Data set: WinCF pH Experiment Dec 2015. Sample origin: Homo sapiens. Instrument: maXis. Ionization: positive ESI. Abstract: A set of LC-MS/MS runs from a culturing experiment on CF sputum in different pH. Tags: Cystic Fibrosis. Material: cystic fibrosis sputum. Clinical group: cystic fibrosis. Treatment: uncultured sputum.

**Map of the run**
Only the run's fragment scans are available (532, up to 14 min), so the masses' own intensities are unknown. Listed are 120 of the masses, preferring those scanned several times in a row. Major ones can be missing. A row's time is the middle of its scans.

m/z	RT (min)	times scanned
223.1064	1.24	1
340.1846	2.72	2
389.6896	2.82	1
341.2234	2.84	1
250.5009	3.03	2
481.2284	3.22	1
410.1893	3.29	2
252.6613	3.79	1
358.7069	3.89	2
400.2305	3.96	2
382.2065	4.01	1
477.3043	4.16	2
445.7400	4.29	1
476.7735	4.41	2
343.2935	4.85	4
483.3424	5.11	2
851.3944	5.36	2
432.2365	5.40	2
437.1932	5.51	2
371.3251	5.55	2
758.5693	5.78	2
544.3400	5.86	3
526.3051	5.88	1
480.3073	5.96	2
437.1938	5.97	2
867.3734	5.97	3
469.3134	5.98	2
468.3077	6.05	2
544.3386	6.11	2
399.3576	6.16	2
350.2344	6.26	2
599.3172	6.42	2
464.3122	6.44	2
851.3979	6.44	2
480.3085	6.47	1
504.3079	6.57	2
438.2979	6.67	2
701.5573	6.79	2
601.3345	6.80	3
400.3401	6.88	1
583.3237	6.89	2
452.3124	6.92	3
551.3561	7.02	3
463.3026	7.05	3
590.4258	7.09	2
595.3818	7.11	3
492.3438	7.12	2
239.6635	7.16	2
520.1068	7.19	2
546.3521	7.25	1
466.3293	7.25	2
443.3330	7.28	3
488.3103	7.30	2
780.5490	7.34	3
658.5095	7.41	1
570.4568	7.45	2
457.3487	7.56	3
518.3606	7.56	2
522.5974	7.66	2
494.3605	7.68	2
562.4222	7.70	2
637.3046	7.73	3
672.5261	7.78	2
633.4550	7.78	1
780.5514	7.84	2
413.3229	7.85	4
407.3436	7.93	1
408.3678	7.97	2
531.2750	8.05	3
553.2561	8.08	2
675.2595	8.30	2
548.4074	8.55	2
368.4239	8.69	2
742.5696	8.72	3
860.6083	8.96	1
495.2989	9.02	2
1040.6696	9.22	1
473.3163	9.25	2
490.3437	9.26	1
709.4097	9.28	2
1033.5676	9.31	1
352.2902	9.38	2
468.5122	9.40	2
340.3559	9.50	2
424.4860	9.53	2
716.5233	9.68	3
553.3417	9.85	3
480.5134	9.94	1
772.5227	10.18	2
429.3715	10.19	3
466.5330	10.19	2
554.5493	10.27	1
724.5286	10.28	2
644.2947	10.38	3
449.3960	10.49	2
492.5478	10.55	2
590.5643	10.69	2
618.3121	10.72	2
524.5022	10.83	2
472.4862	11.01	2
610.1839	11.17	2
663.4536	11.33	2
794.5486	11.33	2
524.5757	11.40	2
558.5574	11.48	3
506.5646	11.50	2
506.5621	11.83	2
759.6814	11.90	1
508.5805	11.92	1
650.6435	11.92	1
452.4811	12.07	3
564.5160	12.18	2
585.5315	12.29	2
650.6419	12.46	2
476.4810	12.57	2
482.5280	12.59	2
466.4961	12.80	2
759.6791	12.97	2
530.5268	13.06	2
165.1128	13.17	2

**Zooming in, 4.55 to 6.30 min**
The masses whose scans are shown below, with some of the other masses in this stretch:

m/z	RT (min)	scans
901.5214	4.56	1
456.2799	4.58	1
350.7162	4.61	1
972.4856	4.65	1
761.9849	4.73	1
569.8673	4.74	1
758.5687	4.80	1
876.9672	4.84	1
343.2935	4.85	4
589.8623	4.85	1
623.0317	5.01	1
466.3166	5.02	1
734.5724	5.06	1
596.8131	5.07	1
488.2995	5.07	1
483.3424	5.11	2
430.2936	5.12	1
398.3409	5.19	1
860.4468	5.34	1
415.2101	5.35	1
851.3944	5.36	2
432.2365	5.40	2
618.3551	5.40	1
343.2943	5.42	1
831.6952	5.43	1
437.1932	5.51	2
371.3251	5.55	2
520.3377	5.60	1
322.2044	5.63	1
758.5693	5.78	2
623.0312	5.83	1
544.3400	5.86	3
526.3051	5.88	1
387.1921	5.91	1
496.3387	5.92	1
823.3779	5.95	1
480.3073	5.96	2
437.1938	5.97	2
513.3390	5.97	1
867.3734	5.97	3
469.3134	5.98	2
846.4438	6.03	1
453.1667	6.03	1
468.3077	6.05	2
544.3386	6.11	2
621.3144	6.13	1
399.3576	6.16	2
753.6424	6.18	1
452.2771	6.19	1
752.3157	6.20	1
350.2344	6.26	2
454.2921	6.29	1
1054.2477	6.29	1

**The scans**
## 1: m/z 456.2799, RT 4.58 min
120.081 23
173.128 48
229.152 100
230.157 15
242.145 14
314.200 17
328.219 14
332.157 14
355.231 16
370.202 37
Fragments with one fitting formula: 120.081 C8H10N+.

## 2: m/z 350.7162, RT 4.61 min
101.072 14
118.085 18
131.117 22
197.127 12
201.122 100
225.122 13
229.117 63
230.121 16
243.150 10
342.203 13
Fragments with one fitting formula: 118.085 C5H12NO2+.

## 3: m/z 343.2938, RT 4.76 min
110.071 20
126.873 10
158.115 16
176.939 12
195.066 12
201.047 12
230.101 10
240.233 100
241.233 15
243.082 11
Best ion formula, uncertain: C19H39N2O3+. (p = 0.90). Class: Carboxylic acids and derivatives.
Assigned peaks:
240.233: C15H30NO+ (loss of C4H9NO2)

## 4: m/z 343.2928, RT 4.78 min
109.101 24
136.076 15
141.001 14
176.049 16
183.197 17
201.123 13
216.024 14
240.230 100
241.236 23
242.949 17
Best ion formula, uncertain: C19H39N2O3+. Some main peaks are unassigned, so the spectrum may be mixed.

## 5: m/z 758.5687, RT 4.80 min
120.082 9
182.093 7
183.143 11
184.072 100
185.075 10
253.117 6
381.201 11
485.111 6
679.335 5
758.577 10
phosphatidylcholine; PC 34:2; C42H80NO8P; [M+H]+.
Assigned peaks:
182.093: C6H17NO3P+
253.117: C10H22O5P+
381.201: C17H34O7P+

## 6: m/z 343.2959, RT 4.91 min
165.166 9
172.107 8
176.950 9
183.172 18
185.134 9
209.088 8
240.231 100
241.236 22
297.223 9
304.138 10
The ion is C19H39N2O3+. (p = 0.96). Class: Carboxylic acids and derivatives. This scan alone may not settle the call.
Assigned peaks:
240.231: C15H30NO+ (loss of C4H9NO2)

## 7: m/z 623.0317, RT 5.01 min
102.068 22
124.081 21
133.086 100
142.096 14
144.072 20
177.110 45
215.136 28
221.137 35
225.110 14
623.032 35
Fragments with one fitting formula: 133.086 C6H13O3+.

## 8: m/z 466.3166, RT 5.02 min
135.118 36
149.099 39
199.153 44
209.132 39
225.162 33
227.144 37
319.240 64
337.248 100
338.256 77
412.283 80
Best ion formula, uncertain: C26H44NO6+.

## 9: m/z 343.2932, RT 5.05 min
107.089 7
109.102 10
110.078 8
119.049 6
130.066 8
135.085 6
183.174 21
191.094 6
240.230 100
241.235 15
The ion is C19H39N2O3+. (p = 1.00). Class: Carboxylic acids and derivatives.
Assigned peaks:
109.102: C8H13+
119.049: C8H7O+
130.066: C9H8N+
183.174: C12H23O+ (loss of C7H16N2O2)
240.230: C15H30NO+ (loss of C4H9NO2)

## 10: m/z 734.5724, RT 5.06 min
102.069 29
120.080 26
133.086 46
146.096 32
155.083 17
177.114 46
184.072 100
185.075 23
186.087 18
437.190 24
Fragments with one fitting formula: 146.096 C10H12N+, 120.080 C8H10N+.

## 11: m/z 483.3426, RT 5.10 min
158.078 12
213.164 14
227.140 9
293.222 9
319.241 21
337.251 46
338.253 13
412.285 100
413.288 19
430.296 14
Tentative: glycocholic acid (C26H43NO6, [M+NH4]+), C1CC2(C)C(CC1O)CC(O)C1C2CC(O)C2(C)C(C(C)CCC(=O)NCC(=O)O)CCC12, or a close isomer. (Lipids and lipid-like molecules > Steroids and steroid derivatives).
Assigned peaks:
213.164: C16H21+
293.222: C17H29N2O2+ (loss of C9H18O4)
319.241: C24H31+
337.251: C24H33O+
412.285: C26H38NO3+
430.296: C26H40NO4+ (loss of 2 H2O + NH3)

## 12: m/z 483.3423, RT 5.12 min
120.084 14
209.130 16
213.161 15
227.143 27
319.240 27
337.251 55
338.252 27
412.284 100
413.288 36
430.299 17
Tentatively glycocholic acid, CC(CCC(=O)NCC(=O)O)C1CCC2C3C(O)CC4CC(O)CCC4(C)C3CC(O)C12C (C26H43NO6, [M+NH4]+). (p = 0.64). Class: Steroids and steroid derivatives.
Assigned peaks:
227.143: C16H19O+
319.240: C24H31+
337.251: C24H33O+
412.284: C26H38NO3+
Candidates for C26H43NO6 [M+NH4]+, with the chance of each:
glycocholic acid, CC(CCC(=O)NCC(=O)O)C1CCC2C3C(O)CC4CC(O)CCC4(C)C3CC(O)C12C, p=0.64
CC(CCC(=O)NCC(=O)O)C1CCC2C3(O)CCC4CC(O)CCC4(C)C3CC(O)C12C, p=0.04
glycohyocholic acid, CC(CCC(=O)NCC(=O)O)C1CCC2C3C(O)C(O)C4CC(O)CCC4(C)C3CCC12C, p=0.03
not listed, p=0.29

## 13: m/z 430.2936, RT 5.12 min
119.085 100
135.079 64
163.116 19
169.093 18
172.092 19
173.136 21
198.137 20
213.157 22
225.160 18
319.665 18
Best ion formula, uncertain: C26H40NO4+. Some main peaks are unassigned, so the spectrum may be mixed.

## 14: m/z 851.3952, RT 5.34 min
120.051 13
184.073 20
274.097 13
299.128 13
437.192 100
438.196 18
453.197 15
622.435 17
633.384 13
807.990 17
Unassigned.

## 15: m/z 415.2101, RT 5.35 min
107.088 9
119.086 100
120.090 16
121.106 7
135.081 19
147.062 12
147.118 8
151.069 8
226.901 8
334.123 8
Ion C24H31O6+, likely [M+H]+ of C24H30O6; structure open.

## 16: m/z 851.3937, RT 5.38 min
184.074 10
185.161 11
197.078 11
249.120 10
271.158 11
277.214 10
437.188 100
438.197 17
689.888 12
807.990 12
Appears at about the same time as scan 15, and the two masses fit one molecule, C24H30O6, as [M+H]+ there and [2M+Na]+ here. The ion is then C48H60NaO12+.
Assigned peaks:
197.078: C8H14NaO4+

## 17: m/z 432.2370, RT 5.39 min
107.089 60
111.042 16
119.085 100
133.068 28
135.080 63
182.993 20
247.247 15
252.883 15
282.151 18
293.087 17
Appears at about the same time as scan 15, and the two masses fit one molecule, C24H30O6, as [M+H]+ there and [M+NH4]+ here. That would make the ion C24H34NO6+.

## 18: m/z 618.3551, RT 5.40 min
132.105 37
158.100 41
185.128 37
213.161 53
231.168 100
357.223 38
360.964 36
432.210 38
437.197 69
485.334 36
Unknown.

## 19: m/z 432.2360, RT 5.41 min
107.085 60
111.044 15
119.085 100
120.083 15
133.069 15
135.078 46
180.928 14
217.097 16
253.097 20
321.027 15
Appears at about the same time as scan 15, and the two masses fit one molecule, C24H30O6, as [M+H]+ there and [M+NH4]+ here. That would make the ion C24H34NO6+.

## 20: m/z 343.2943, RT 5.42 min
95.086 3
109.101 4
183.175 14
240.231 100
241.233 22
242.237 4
The ion is C19H39N2O3+. (p = 1.00). Class: Carboxylic acids and derivatives.
Assigned peaks:
109.101: C8H13+
183.175: C12H23O+ (loss of C7H16N2O2)
240.231: C15H30NO+ (loss of C4H9NO2)

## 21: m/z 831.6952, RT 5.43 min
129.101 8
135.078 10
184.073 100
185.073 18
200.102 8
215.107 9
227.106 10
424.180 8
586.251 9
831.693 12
Tentatively the lipid SM 42:0;O4 (C47H97N2O8P, [M+H-H2O]+). This scan alone may not settle the call. (p = 0.58).
Assigned peaks:
129.101: C6H13N2O+
215.107: C14H15O2+
227.106: C15H15O2+
831.693: precursor

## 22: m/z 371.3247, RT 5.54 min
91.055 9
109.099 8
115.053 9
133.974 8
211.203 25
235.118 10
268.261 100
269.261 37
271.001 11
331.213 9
Best ion formula, uncertain: C21H43N2O3+. (p = 0.78).
Assigned peaks:
91.055: C7H7+
115.053: C9H7+
268.261: C17H34NO+ (loss of C4H9NO2)

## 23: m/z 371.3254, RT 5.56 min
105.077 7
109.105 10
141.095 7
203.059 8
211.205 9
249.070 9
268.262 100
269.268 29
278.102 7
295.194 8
Best ion formula, uncertain: C21H43N2O3+. (p = 0.88).
Assigned peaks:
211.205: C14H27O+ (loss of C7H16N2O2)
268.262: C17H34NO+ (loss of C4H9NO2)

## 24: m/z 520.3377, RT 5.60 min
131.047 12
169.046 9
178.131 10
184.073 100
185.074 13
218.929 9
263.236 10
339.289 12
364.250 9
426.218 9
Lipid: LPC 18:2 (C26H50NO7P, [M+H]+).
Assigned peaks:
263.236: C18H31O+
339.289: C21H39O3+ (loss of C5H12NO4P)

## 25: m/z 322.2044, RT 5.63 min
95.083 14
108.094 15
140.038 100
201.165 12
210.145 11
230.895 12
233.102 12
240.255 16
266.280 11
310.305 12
Best ion formula, uncertain: C15H32NO4S+.

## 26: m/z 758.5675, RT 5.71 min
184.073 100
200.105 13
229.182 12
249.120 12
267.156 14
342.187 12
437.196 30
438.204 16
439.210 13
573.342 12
PC 34:2, C42H80NO8P, [M+H]+; phosphatidylcholine by its class-specific fragments.
Assigned peaks:
229.182: C16H23N+•
267.156: C15H23O4+

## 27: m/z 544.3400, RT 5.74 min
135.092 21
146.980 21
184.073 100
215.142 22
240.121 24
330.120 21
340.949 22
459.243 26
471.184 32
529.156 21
Best ion formula, uncertain: C28H51NO7P+. This scan alone may not settle the call.

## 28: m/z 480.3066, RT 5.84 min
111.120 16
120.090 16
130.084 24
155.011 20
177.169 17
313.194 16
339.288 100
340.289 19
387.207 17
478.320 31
Best ion formula, uncertain: C23H47NO7P+. Some main peaks are unassigned, so the spectrum may be mixed.

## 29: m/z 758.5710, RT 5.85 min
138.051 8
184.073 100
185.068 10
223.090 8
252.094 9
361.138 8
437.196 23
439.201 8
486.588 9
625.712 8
Tentatively the lipid PC 34:2 (C42H80NO8P, [M+H]+). This scan alone may not settle the call. (p = 0.68).
Assigned peaks:
185.068: C8H11NO4+•
361.138: C16H26O7P+

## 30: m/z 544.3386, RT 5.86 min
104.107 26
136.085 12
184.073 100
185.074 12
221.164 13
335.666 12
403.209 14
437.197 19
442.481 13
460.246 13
Best ion formula, uncertain: C28H51NO7P+.

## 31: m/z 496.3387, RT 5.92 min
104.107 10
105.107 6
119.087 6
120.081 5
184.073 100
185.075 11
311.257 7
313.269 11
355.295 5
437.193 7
Lipid: LPC 16:0 (C24H50NO7P, [M+H]+).
Assigned peaks:
104.107: C5H14NO+
120.081: C8H10N+
311.257: C19H35O3+

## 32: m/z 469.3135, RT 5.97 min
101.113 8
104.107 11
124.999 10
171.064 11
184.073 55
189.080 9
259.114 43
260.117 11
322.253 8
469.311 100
Fragments with one fitting formula: 104.107 C5H14NO+.

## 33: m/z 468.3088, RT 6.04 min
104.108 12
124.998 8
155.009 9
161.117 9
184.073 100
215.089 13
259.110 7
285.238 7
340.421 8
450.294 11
Best ion formula, uncertain: C22H47NO7P+. (p = 0.87). Class: Glycerophospholipids.
Assigned peaks:
104.108: C5H14NO+
155.009: C3H8O5P+
161.117: C8H17O3+
450.294: C22H45NO6P+ (loss of H2O)

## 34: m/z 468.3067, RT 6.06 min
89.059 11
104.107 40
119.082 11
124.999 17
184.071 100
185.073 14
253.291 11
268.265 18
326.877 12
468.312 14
LPC 14:0, C22H46NO7P, [M+H]+; lysophosphatidylcholine by its class-specific fragments.
Assigned peaks:
89.059: C4H9O2+
104.107: C5H14NO+
124.999: C2H6O4P+

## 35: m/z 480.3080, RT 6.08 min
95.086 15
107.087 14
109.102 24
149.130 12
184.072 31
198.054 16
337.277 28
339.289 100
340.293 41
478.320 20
Best ion formula, uncertain: C23H47NO7P+. (p = 0.75). Class: Glycerophospholipids.
Assigned peaks:
95.086: C7H11+
109.102: C8H13+
339.289: C21H39O3+ (loss of C2H8NO4P)

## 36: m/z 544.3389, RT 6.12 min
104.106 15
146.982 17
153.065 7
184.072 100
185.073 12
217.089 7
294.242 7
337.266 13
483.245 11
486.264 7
Best ion formula, uncertain: C28H51NO7P+. (p = 0.67). Class: Glycerophospholipids.
Assigned peaks:
104.106: C5H14NO+
294.242: C18H32NO2+

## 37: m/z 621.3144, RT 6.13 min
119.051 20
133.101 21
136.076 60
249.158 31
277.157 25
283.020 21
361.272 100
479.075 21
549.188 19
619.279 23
Fragments with one fitting formula: 136.076 C8H10NO+, 133.101 C10H13+.

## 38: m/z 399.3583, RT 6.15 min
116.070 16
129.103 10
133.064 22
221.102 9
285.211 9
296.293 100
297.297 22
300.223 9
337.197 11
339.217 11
Best ion formula, uncertain: C23H47N2O3+. This scan alone may not settle the call. (p = 0.71).
Assigned peaks:
116.070: C5H10NO2+
129.103: C6H13N2O+
133.064: C9H9O+
296.293: C19H38NO+ (loss of C4H9NO2)
Candidates for C23H46N2O3 [M+H]+, with the chance of each:
pendecamaine, CCCCCCCCCCCCCCCC(=O)NCCC[N+](C)(C)CC(=O)[O-], p=0.31
not listed, p=0.69

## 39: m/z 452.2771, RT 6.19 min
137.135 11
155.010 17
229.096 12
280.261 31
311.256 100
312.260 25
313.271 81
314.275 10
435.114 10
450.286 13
Best ion formula, uncertain: C21H43NO7P+. (p = 0.87). Class: Glycerophospholipids. This scan alone may not settle the call.
Assigned peaks:
155.010: C3H8O5P+
280.261: C18H34NO+ (loss of C3H9O6P)
311.256: C19H35O3+ (loss of C2H8NO4P)
313.271: C19H37O3+ (loss of C2H6NO4P)

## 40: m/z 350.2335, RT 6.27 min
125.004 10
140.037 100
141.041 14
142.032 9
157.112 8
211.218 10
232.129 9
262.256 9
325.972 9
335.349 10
Candidate ion formulas, none certain: C17H36NO4S+, score 0.17.

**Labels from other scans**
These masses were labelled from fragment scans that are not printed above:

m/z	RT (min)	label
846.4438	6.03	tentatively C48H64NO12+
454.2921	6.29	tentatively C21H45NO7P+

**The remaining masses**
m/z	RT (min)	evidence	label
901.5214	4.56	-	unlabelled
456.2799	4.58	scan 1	unlabelled
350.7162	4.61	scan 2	unlabelled
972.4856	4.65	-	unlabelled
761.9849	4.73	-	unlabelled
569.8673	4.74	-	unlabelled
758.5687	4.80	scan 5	PC 34:2, C42H80NO8P [M+H]+
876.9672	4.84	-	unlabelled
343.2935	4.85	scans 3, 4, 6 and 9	tentatively C19H39N2O3+
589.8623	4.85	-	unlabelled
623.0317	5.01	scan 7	unlabelled
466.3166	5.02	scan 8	tentatively C26H44NO6+
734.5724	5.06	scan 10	unlabelled
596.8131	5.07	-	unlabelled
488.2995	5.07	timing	probably [M+Na]+ of the molecule that gives 483.3424 (tentatively glycocholic acid or an isomer)
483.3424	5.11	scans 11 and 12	tentatively glycocholic acid or an isomer, C26H43NO6 [M+NH4]+
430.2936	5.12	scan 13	tentatively C26H40NO4+ (the spectrum may be mixed)
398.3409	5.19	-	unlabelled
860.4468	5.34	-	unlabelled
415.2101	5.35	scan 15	probably C24H30O6 [M+H]+
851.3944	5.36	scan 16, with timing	probably [2M+Na]+ of the molecule that gives 415.2101 (C24H30O6)
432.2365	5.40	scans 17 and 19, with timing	probably [M+NH4]+ of the molecule that gives 415.2101 (C24H30O6)
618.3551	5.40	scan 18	unlabelled
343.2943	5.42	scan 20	C19H39N2O3+
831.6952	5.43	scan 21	tentatively SM 42:0;O4, C47H97N2O8P [M+H-H2O]+
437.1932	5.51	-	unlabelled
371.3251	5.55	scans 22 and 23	tentatively C21H43N2O3+
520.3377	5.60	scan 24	LPC 18:2, C26H50NO7P [M+H]+
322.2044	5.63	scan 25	tentatively C15H32NO4S+
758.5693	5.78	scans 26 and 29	PC 34:2, C42H80NO8P [M+H]+
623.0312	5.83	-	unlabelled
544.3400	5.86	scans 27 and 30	tentatively C28H51NO7P+
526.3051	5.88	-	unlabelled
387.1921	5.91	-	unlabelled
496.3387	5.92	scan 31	LPC 16:0, C24H50NO7P [M+H]+
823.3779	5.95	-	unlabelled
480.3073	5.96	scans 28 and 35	tentatively C23H47NO7P+ (the spectrum may be mixed)
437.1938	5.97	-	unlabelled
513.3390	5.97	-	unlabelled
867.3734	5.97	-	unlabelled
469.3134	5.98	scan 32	unlabelled
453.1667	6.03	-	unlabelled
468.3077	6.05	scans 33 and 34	LPC 14:0, C22H46NO7P [M+H]+
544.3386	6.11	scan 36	tentatively C28H51NO7P+
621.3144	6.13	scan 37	unlabelled
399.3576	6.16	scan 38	tentatively C23H47N2O3+
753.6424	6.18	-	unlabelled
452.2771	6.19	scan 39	tentatively C21H43NO7P+
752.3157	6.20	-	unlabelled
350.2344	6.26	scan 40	unlabelled
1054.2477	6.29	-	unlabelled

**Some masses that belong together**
- At 5.11 min, 2 masses probably come from one molecule, tentatively glycocholic acid or an isomer (C26H43NO6): 483.3424 [M+NH4]+ and 488.2995 [M+Na]+.
- At 5.35 min, 3 masses probably come from one molecule, C24H30O6: 415.2101 [M+H]+, 432.2365 [M+NH4]+ and 851.3944 [2M+Na]+.